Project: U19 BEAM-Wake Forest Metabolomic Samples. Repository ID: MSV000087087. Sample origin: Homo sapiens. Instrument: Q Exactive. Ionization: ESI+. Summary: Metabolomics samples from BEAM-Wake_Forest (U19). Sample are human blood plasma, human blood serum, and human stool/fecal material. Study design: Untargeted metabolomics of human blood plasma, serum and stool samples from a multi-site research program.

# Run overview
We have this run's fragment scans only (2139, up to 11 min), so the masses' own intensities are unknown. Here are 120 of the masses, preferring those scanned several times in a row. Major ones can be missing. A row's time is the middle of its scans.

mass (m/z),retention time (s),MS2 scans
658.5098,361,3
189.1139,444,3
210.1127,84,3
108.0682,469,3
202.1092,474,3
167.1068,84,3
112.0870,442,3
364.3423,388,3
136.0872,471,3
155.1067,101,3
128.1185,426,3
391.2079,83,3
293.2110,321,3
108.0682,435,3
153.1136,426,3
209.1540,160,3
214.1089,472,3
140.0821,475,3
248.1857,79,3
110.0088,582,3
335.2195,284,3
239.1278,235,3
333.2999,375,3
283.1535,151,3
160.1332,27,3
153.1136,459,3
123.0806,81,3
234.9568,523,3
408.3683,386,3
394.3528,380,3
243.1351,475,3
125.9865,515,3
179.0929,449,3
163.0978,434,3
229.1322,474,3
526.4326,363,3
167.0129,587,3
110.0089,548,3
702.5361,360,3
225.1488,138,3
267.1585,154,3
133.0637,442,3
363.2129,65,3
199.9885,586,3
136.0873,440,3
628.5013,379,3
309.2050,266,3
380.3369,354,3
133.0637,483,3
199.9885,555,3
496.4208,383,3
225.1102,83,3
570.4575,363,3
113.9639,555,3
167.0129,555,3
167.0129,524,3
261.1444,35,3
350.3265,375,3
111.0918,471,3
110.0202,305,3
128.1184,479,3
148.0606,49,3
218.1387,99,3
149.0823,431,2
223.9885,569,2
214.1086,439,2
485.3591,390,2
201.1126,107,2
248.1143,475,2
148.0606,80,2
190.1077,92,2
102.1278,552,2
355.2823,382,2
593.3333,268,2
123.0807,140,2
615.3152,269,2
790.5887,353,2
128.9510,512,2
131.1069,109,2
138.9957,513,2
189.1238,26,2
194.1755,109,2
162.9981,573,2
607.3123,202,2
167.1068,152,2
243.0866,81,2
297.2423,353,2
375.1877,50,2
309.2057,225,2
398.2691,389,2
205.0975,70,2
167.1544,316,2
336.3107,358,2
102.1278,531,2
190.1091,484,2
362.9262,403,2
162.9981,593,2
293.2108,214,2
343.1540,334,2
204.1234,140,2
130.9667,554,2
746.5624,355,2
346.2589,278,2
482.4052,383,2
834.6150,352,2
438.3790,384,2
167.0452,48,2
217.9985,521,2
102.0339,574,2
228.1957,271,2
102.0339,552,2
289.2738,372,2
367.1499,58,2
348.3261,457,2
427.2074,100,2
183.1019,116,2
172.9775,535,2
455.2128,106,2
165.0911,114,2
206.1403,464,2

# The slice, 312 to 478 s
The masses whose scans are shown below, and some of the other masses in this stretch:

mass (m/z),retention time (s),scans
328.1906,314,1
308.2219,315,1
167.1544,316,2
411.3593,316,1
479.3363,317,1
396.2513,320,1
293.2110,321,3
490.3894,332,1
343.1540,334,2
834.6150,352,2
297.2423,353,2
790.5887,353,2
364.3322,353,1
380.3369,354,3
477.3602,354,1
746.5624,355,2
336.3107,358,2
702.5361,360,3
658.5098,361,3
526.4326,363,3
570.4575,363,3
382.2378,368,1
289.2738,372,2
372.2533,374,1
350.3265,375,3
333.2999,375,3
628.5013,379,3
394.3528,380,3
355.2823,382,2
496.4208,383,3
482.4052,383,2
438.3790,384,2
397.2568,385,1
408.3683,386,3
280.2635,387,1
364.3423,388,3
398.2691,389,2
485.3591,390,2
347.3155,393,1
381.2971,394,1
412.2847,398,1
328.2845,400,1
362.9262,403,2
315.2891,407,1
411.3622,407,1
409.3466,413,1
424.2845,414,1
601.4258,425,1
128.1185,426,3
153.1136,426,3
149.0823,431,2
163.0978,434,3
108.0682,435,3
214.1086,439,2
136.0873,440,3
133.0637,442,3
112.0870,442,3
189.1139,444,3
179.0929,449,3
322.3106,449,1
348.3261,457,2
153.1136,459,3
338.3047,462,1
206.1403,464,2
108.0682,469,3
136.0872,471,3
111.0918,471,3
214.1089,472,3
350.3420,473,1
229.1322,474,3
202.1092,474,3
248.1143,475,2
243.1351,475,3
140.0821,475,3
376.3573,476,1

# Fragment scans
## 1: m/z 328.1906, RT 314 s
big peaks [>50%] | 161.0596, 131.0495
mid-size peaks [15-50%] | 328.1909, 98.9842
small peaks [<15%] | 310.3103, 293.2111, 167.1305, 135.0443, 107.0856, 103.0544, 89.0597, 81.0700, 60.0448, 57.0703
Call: The ion is C20H26NO3+. (p = 1.00). Likely class: Benzodioxoles.
Peak formulas, by exact mass: 57.0703 = C4H9+; 60.0448 = C2H6NO+; 81.0700 = C6H9+; 103.0544 = C8H7+; 107.0856 = C8H11+; 131.0495 = C9H7O+; 135.0443 = C8H7O2+; 161.0596 = C10H9O2+; 328.1909 = C20H26NO3+ precursor

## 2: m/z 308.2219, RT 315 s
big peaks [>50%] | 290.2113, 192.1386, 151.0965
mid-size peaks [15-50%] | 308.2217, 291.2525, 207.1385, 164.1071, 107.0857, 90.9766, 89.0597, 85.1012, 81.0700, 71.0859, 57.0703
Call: C18H30NO3+; most likely C18H29NO3 as [M+H]+. No structure assigned. (p = 0.89).
Peak formulas, by exact mass: 57.0703 = C4H9+; 71.0859 = C5H11+; 81.0700 = C6H9+; 85.1012 = C6H13+; 107.0857 = C8H11+; 164.1071 = C10H14NO+; 192.1386 = C12H18NO+; 207.1385 = C13H19O2+; 290.2113 = C18H28NO2+; 308.2217 = C18H30NO3+ precursor

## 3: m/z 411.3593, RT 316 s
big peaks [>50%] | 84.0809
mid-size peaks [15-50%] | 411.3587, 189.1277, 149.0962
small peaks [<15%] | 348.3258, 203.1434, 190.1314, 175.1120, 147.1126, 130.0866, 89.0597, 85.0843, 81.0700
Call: C24H46N2O3, [M+H]+: FA 18:1 amide of lysine or an isomer (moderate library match). The chain is known only by its carbons and double bonds.
Peak formulas, by exact mass: 81.0700 = C6H9+; 84.0809 = C5H10N+; 130.0866 = C6H12NO2+; 147.1126 = C6H15N2O2+; 149.0962 = C10H13O+; 175.1120 = C12H15O+; 189.1277 = C13H17O+; 203.1434 = C14H19O+; 411.3587 = C24H47N2O3+ precursor

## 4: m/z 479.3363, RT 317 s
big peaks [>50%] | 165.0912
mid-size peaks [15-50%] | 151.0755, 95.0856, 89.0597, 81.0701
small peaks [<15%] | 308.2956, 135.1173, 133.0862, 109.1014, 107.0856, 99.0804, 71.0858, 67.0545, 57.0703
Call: Ion formula probably C28H47O6+. (p = 0.57).
Peak formulas, by exact mass: 57.0703 = C4H9+; 67.0545 = C5H7+; 71.0858 = C5H11+; 81.0701 = C6H9+; 95.0856 = C7H11+; 99.0804 = C6H11O+; 107.0856 = C8H11+; 109.1014 = C8H13+; 135.1173 = C10H15+; 151.0755 = C9H11O2+; 165.0912 = C10H13O2+

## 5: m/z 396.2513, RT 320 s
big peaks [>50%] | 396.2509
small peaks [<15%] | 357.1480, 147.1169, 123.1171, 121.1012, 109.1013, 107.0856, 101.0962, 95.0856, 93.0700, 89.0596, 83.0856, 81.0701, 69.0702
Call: C23H35NNaO3+; most likely C23H35NO3 as [M+Na]+. No structure assigned. Another ion of the same compound would help confirm this. (p = 0.91).
Peak formulas, by exact mass: 69.0702 = C5H9+; 81.0701 = C6H9+; 83.0856 = C6H11+; 93.0700 = C7H9+; 95.0856 = C7H11+; 101.0962 = C6H13O+; 107.0856 = C8H11+; 109.1013 = C8H13+; 121.1012 = C9H13+; 123.1171 = C9H15+; 147.1169 = C11H15+; 396.2509 = C23H35NNaO3+ precursor

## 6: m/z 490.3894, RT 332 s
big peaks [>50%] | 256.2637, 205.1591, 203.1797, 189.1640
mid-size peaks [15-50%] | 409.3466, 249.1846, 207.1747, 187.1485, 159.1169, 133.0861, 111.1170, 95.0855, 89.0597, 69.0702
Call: The ion is C30H52NO4+. (p = 1.00). Likely class: Prenol lipids.
Peak formulas, by exact mass: 69.0702 = C5H9+; 95.0855 = C7H11+; 111.1170 = C8H15+; 159.1169 = C12H15+; 187.1485 = C14H19+; 189.1640 = C14H21+; 203.1797 = C15H23+; 205.1591 = C14H21O+; 207.1747 = C14H23O+; 249.1846 = C16H25O2+; 256.2637 = C16H34NO+; 409.3466 = C29H45O+

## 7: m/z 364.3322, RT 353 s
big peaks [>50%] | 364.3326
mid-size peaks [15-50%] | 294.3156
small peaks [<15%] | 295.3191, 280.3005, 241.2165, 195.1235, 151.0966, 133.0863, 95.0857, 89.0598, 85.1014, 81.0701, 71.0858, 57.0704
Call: The ion is C22H42N3O+. (p = 0.90).
Peak formulas, by exact mass: 57.0704 = C4H9+; 71.0858 = C5H11+; 81.0701 = C6H9+; 85.1014 = C6H13+; 95.0857 = C7H11+; 280.3005 = C19H38N+; 294.3156 = C20H40N+; 364.3326 = C22H42N3O+ precursor

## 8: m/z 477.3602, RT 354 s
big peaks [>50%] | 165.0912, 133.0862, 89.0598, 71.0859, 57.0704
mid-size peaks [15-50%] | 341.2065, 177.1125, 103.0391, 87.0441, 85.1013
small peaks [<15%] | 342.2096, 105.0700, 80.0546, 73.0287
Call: Fragments with one fitting formula: 165.0912 C10H13O2+, 133.0862 C6H13O3+, 105.0700 C8H9+, 103.0391 C4H7O3+, 89.0598 C4H9O2+, 87.0441 C4H7O2+, 85.1013 C6H13+, 73.0287 C3H5O2+, 71.0859 C5H11+, 57.0704 C4H9+.

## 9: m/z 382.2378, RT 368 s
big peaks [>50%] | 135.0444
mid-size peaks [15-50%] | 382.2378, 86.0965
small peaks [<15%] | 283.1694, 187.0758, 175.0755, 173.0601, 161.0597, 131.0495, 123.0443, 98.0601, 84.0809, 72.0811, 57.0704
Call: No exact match. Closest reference: guineensine, CC(C)CNC(=O)C=CC=CCCCCCCC=Cc1ccc2c(c1)OCO2 ([M+H]+ 384.2533), shifted by -2.0157 (-H2). That gives C24H31NO3 ([M+H]+). Probably two fewer hydrogens (one more ring or double bond); the site is not known. The scaffold is a hypothesis.
Peak formulas, by exact mass: 57.0704 = C4H9+; 72.0811 = C4H10N+; 84.0809 = C5H10N+; 86.0965 = C5H12N+; 123.0443 = C7H7O2+; 131.0495 = C9H7O+; 135.0444 = C8H7O2+; 161.0597 = C10H9O2+; 173.0601 = C11H9O2+; 175.0755 = C11H11O2+; 187.0758 = C12H11O2+; 283.1694 = C19H23O2+; 382.2378 = C24H32NO3+ precursor

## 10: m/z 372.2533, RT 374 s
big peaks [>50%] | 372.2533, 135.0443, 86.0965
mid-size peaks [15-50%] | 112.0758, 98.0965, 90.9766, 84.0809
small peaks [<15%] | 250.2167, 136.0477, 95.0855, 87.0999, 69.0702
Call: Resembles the [M+H]+ spectrum of Piperolein B (O=C(CCCCCCC=Cc1ccc2c(c1)OCO2)N1CCCCC1, m/z 344.2220); the precursor differs by +C2H4. So [M+H]+ of C23H33NO3. The link is tentative.
Peak formulas, by exact mass: 69.0702 = C5H9+; 84.0809 = C5H10N+; 86.0965 = C5H12N+; 95.0855 = C7H11+; 98.0965 = C6H12N+; 112.0758 = C6H10NO+; 135.0443 = C8H7O2+; 250.2167 = C16H28NO+; 372.2533 = C23H34NO3+ precursor

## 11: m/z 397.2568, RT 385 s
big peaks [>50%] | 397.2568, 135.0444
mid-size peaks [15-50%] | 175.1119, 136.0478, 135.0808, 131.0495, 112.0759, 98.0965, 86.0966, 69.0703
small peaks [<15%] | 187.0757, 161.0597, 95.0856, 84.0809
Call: [M+H]+ of C25H33NO3; a weak lead is Piperchabamide c, O=C(C=CC=CCCCCCCC=Cc1ccc2c(c1)OCO2)N1CCCCC1 or something close to it. (p = 0.50) Likely class: Benzodioxoles. What was isolated is the M+1 isotope of that ion.

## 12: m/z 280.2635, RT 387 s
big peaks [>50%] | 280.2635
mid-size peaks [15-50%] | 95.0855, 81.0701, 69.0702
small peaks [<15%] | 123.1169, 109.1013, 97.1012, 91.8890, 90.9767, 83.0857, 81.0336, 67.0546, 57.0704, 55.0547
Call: The ion is C18H34NO+. (p = 1.00).
Peak formulas, by exact mass: 55.0547 = C4H7+; 57.0704 = C4H9+; 67.0546 = C5H7+; 69.0702 = C5H9+; 81.0336 = C5H5O+; 81.0701 = C6H9+; 83.0857 = C6H11+; 95.0855 = C7H11+; 97.1012 = C7H13+; 109.1013 = C8H13+; 123.1169 = C9H15+; 280.2635 = C18H34NO+ precursor

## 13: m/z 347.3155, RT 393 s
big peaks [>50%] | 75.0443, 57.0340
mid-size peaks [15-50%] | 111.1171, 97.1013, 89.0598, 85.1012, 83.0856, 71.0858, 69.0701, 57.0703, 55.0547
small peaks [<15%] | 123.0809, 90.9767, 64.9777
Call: C20H43O4+; most likely C20H42O4 as [M+H]+. No structure assigned. (p = 0.97).
Peak formulas, by exact mass: 55.0547 = C4H7+; 57.0340 = C3H5O+; 57.0703 = C4H9+; 69.0701 = C5H9+; 71.0858 = C5H11+; 75.0443 = C3H7O2+; 83.0856 = C6H11+; 85.1012 = C6H13+; 97.1013 = C7H13+; 111.1171 = C8H15+; 123.0809 = C8H11O+
Possible structures for C20H42O4 [M+H]+ (probability): 3-(2-hydroxyheptadecoxy)propane-1,2-diol, CCCCCCCCCCCCCCCC(O)COCC(O)CO (0.05); 1-O-(2R-methoxy-hexadecyl)-glycerol, CCCCCCCCCCCCCCC(COCC(O)CO)OC (0.05); something else (0.90)

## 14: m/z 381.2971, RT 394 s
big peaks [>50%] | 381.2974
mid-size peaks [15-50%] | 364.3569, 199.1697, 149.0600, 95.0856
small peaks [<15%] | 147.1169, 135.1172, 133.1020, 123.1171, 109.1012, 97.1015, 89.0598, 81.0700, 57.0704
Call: Fragments with one fitting formula: 147.1169 C11H15+, 135.1172 C10H15+, 123.1171 C9H15+, 109.1012 C8H13+, 97.1015 C7H13+, 95.0856 C7H11+, 89.0598 C4H9O2+, 81.0700 C6H9+, 57.0704 C4H9+.

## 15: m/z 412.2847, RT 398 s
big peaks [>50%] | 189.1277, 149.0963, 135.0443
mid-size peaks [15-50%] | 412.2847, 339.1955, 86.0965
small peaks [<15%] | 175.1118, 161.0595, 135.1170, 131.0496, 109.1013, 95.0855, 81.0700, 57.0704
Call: The ion is C26H38NO3+. (p = 1.00). Likely class: Benzodioxoles.
Peak formulas, by exact mass: 57.0704 = C4H9+; 81.0700 = C6H9+; 86.0965 = C5H12N+; 95.0855 = C7H11+; 109.1013 = C8H13+; 131.0496 = C9H7O+; 135.0443 = C8H7O2+; 135.1170 = C10H15+; 149.0963 = C10H13O+; 161.0595 = C10H9O2+; 175.1118 = C12H15O+; 189.1277 = C13H17O+; 339.1955 = C22H27O3+; 412.2847 = C26H38NO3+ precursor

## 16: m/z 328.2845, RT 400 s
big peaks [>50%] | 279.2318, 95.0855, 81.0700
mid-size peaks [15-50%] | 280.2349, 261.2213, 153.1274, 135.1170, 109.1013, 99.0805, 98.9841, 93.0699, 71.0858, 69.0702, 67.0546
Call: The ion is C19H38NO3+. (p = 1.00).
Peak formulas, by exact mass: 67.0546 = C5H7+; 69.0702 = C5H9+; 71.0858 = C5H11+; 81.0700 = C6H9+; 93.0699 = C7H9+; 95.0855 = C7H11+; 99.0805 = C6H11O+; 109.1013 = C8H13+; 135.1170 = C10H15+; 153.1274 = C10H17O+; 261.2213 = C18H29O+; 279.2318 = C18H31O2+

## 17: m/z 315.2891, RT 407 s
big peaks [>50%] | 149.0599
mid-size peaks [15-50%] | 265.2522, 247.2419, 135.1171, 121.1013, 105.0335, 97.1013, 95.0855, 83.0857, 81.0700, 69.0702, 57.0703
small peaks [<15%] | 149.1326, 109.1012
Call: C19H39O3+; most likely C19H38O3 as [M+H]+. No structure assigned. (p = 0.94). Likely class: Fatty Acyls.
Peak formulas, by exact mass: 57.0703 = C4H9+; 69.0702 = C5H9+; 81.0700 = C6H9+; 83.0857 = C6H11+; 95.0855 = C7H11+; 97.1013 = C7H13+; 109.1012 = C8H13+; 121.1013 = C9H13+; 135.1171 = C10H15+; 149.1326 = C11H17+; 247.2419 = C18H31+; 265.2522 = C18H33O+
Possible structures for C19H38O3 [M+H]+ (probability): methyl 8-hydroxyoctadecanoate, CCCCCCCCCCC(O)CCCCCCC(=O)OC (0.06); methyl (9R)-9-hydroxyoctadecanoate, CCCCCCCCCC(O)CCCCCCCC(=O)OC (0.04); methyl 13-hydroxyoctadecanoate, CCCCCC(O)CCCCCCCCCCCC(=O)OC (0.03); Octadecanoic acid, 7-hydroxy-, methyl ester, CCCCCCCCCCCC(O)CCCCCC(=O)OC (0.03); something else (0.84)

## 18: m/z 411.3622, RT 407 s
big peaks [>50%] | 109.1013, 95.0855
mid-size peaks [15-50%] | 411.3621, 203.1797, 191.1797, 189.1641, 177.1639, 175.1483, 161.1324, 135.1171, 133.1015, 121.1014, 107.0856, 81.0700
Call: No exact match. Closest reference: Ursolic acid, CC1CCC2(C(=O)O)CCC3(C)C(=CCC4C5(C)CCC(O)C(C)(C)C5CCC43C)C2C1C ([M+H-H2O]+ 439.3571), shifted by -27.9949 (-CO). That gives C29H47O+. The formula is firmer than the structure.
Peak formulas, by exact mass: 81.0700 = C6H9+; 95.0855 = C7H11+; 107.0856 = C8H11+; 109.1013 = C8H13+; 121.1014 = C9H13+; 133.1015 = C10H13+; 135.1171 = C10H15+; 161.1324 = C12H17+; 175.1483 = C13H19+; 177.1639 = C13H21+; 189.1641 = C14H21+; 191.1797 = C14H23+; 203.1797 = C15H23+; 411.3621 = C29H47O+ precursor

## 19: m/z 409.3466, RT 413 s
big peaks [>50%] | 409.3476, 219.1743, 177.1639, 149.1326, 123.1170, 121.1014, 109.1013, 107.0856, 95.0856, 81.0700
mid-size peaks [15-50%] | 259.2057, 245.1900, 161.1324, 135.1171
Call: The ion is C29H45O+. (p = 0.99).
Peak formulas, by exact mass: 81.0700 = C6H9+; 95.0856 = C7H11+; 107.0856 = C8H11+; 109.1013 = C8H13+; 121.1014 = C9H13+; 123.1170 = C9H15+; 135.1171 = C10H15+; 149.1326 = C11H17+; 161.1324 = C12H17+; 177.1639 = C13H21+; 219.1743 = C15H23O+; 245.1900 = C17H25O+; 259.2057 = C18H27O+; 409.3476 = C29H45O+ precursor

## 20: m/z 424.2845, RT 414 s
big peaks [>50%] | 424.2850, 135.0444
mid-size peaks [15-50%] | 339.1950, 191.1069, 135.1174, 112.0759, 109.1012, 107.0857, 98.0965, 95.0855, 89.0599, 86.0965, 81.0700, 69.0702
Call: C27H38NO3+; most likely C27H37NO3 as [M+H]+. No structure assigned. (p = 0.91).
Peak formulas, by exact mass: 69.0702 = C5H9+; 81.0700 = C6H9+; 86.0965 = C5H12N+; 95.0855 = C7H11+; 98.0965 = C6H12N+; 107.0857 = C8H11+; 109.1012 = C8H13+; 112.0759 = C6H10NO+; 135.0444 = C8H7O2+; 135.1174 = C10H15+; 191.1069 = C12H15O2+; 339.1950 = C22H27O3+; 424.2850 = C27H38NO3+ precursor
Possible structures for C27H37NO3 [M+H]+ (probability): O=C(C=CC=CCCCCCCCCC=Cc1ccc2c(c1)OCO2)N1CCCCC1 (in silico) (0.18); something else (0.82)

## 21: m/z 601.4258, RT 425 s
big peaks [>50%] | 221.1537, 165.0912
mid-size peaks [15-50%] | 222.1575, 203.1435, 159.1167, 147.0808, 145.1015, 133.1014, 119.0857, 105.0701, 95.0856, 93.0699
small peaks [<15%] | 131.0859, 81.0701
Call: The ion is C40H57O4+. (p = 1.00). Likely class: Prenol lipids.
Peak formulas, by exact mass: 81.0701 = C6H9+; 93.0699 = C7H9+; 95.0856 = C7H11+; 105.0701 = C8H9+; 119.0857 = C9H11+; 131.0859 = C10H11+; 133.1014 = C10H13+; 145.1015 = C11H13+; 147.0808 = C10H11O+; 159.1167 = C12H15+; 165.0912 = C10H13O2+; 203.1435 = C14H19O+; 221.1537 = C14H21O2+

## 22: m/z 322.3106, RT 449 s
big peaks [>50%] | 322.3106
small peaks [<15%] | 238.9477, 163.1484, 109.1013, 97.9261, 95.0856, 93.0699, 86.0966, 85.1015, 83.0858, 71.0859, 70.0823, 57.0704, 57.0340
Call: The ion is C21H40NO+. (p = 0.92).
Peak formulas, by exact mass: 57.0340 = C3H5O+; 57.0704 = C4H9+; 71.0859 = C5H11+; 83.0858 = C6H11+; 85.1015 = C6H13+; 86.0966 = C5H12N+; 93.0699 = C7H9+; 95.0856 = C7H11+; 109.1013 = C8H13+; 163.1484 = C12H19+; 322.3106 = C21H40NO+ precursor

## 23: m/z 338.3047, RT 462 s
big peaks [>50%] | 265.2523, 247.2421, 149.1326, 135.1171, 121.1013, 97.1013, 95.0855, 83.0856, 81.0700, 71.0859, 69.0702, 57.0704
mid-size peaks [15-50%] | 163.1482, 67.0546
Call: The ion is C21H40NO2+. (p = 0.92).
Peak formulas, by exact mass: 57.0704 = C4H9+; 67.0546 = C5H7+; 69.0702 = C5H9+; 71.0859 = C5H11+; 81.0700 = C6H9+; 83.0856 = C6H11+; 95.0855 = C7H11+; 97.1013 = C7H13+; 121.1013 = C9H13+; 135.1171 = C10H15+; 149.1326 = C11H17+; 163.1482 = C12H19+; 247.2421 = C18H31+; 265.2523 = C18H33O+

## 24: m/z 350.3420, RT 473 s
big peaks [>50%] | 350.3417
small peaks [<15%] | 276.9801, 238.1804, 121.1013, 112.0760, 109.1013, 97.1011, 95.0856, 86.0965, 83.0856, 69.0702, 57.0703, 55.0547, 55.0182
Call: The ion is C23H44NO+. (p = 1.00).
Peak formulas, by exact mass: 55.0182 = C3H3O+; 55.0547 = C4H7+; 57.0703 = C4H9+; 69.0702 = C5H9+; 83.0856 = C6H11+; 86.0965 = C5H12N+; 95.0856 = C7H11+; 97.1011 = C7H13+; 109.1013 = C8H13+; 112.0760 = C6H10NO+; 121.1013 = C9H13+; 350.3417 = C23H44NO+ precursor

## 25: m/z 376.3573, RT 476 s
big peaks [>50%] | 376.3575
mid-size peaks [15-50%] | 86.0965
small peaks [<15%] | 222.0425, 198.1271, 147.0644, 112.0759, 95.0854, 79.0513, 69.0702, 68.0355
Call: The ion is C25H46NO+. (p = 0.98).
Peak formulas, by exact mass: 69.0702 = C5H9+; 86.0965 = C5H12N+; 95.0854 = C7H11+; 112.0759 = C6H10NO+; 376.3575 = C25H46NO+ precursor

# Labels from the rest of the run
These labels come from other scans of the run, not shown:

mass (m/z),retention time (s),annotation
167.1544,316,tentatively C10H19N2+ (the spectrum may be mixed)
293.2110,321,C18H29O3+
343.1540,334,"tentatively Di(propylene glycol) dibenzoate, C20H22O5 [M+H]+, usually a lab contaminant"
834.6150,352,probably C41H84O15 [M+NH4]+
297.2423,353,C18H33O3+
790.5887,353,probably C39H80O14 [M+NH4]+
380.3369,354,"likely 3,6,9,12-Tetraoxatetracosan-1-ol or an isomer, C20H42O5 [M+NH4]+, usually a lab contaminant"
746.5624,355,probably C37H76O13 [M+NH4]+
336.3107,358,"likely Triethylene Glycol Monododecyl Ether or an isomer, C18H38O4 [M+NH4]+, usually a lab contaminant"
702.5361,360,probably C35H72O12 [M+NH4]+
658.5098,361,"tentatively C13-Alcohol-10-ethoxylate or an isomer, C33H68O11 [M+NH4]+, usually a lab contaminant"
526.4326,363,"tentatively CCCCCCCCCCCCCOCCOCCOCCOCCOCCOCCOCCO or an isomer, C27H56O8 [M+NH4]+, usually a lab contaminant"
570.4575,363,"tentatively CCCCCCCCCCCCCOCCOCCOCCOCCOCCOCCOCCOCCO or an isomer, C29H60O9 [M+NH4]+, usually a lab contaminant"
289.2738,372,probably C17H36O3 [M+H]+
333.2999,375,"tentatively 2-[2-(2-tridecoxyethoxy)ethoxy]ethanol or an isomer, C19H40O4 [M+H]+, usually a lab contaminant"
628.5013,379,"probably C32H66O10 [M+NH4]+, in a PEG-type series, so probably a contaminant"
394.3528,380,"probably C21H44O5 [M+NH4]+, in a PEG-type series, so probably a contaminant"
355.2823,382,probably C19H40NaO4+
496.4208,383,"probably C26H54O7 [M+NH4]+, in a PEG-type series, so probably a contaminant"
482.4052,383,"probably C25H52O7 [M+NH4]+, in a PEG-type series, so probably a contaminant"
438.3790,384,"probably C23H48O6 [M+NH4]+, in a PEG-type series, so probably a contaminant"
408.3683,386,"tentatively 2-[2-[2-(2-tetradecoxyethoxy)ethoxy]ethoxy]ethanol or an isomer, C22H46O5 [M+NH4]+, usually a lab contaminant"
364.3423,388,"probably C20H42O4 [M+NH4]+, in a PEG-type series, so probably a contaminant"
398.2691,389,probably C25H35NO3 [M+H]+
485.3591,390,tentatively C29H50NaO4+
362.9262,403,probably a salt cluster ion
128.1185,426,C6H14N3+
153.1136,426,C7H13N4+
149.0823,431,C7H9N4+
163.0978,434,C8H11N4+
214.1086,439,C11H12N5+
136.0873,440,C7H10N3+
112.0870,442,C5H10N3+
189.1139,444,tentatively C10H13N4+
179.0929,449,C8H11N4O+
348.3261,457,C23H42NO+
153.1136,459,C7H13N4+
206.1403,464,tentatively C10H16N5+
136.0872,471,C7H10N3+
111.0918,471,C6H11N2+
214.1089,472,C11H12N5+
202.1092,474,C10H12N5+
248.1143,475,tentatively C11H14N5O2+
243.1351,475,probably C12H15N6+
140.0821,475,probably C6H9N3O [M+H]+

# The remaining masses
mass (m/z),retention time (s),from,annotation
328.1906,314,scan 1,C20H26NO3+
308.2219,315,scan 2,probably C18H29NO3 [M+H]+
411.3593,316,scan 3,"tentatively FA 18:1 amide of lysine or an isomer, C24H46N2O3 [M+H]+"
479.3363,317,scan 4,tentatively C28H47O6+
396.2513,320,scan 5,probably C23H35NO3 [M+Na]+
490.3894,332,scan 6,C30H52NO4+
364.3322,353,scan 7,C22H42N3O+
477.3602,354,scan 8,no label
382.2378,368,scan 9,probably C24H31NO3 [M+H]+
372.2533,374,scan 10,probably C23H33NO3 [M+H]+
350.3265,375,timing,"probably [M+NH4]+ of the molecule that gives 333.2999 (tentatively 2-[2-(2-tridecoxyethoxy)ethoxy]ethanol or an isomer), usually a lab contaminant"
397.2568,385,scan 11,perhaps an isotope peak of C25H34NO3+
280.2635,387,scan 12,C18H34NO+
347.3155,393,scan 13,probably C20H42O4 [M+H]+
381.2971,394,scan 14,no label
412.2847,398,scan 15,C26H38NO3+
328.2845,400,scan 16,C19H38NO3+
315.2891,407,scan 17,probably C19H38O3 [M+H]+
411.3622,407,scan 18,C29H47O+
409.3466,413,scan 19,C29H45O+
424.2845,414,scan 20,probably C27H37NO3 [M+H]+
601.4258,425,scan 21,C40H57O4+
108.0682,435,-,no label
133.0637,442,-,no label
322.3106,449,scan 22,C21H40NO+
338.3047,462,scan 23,C21H40NO2+
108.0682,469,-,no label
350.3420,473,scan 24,C23H44NO+
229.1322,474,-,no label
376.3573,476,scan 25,C25H46NO+

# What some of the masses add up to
- At 375 s, 2 masses probably come from one molecule, tentatively 2-[2-(2-tridecoxyethoxy)ethoxy]ethanol or an isomer (C19H40O4), usually a lab contaminant: 333.2999 [M+H]+ and 350.3265 [M+NH4]+.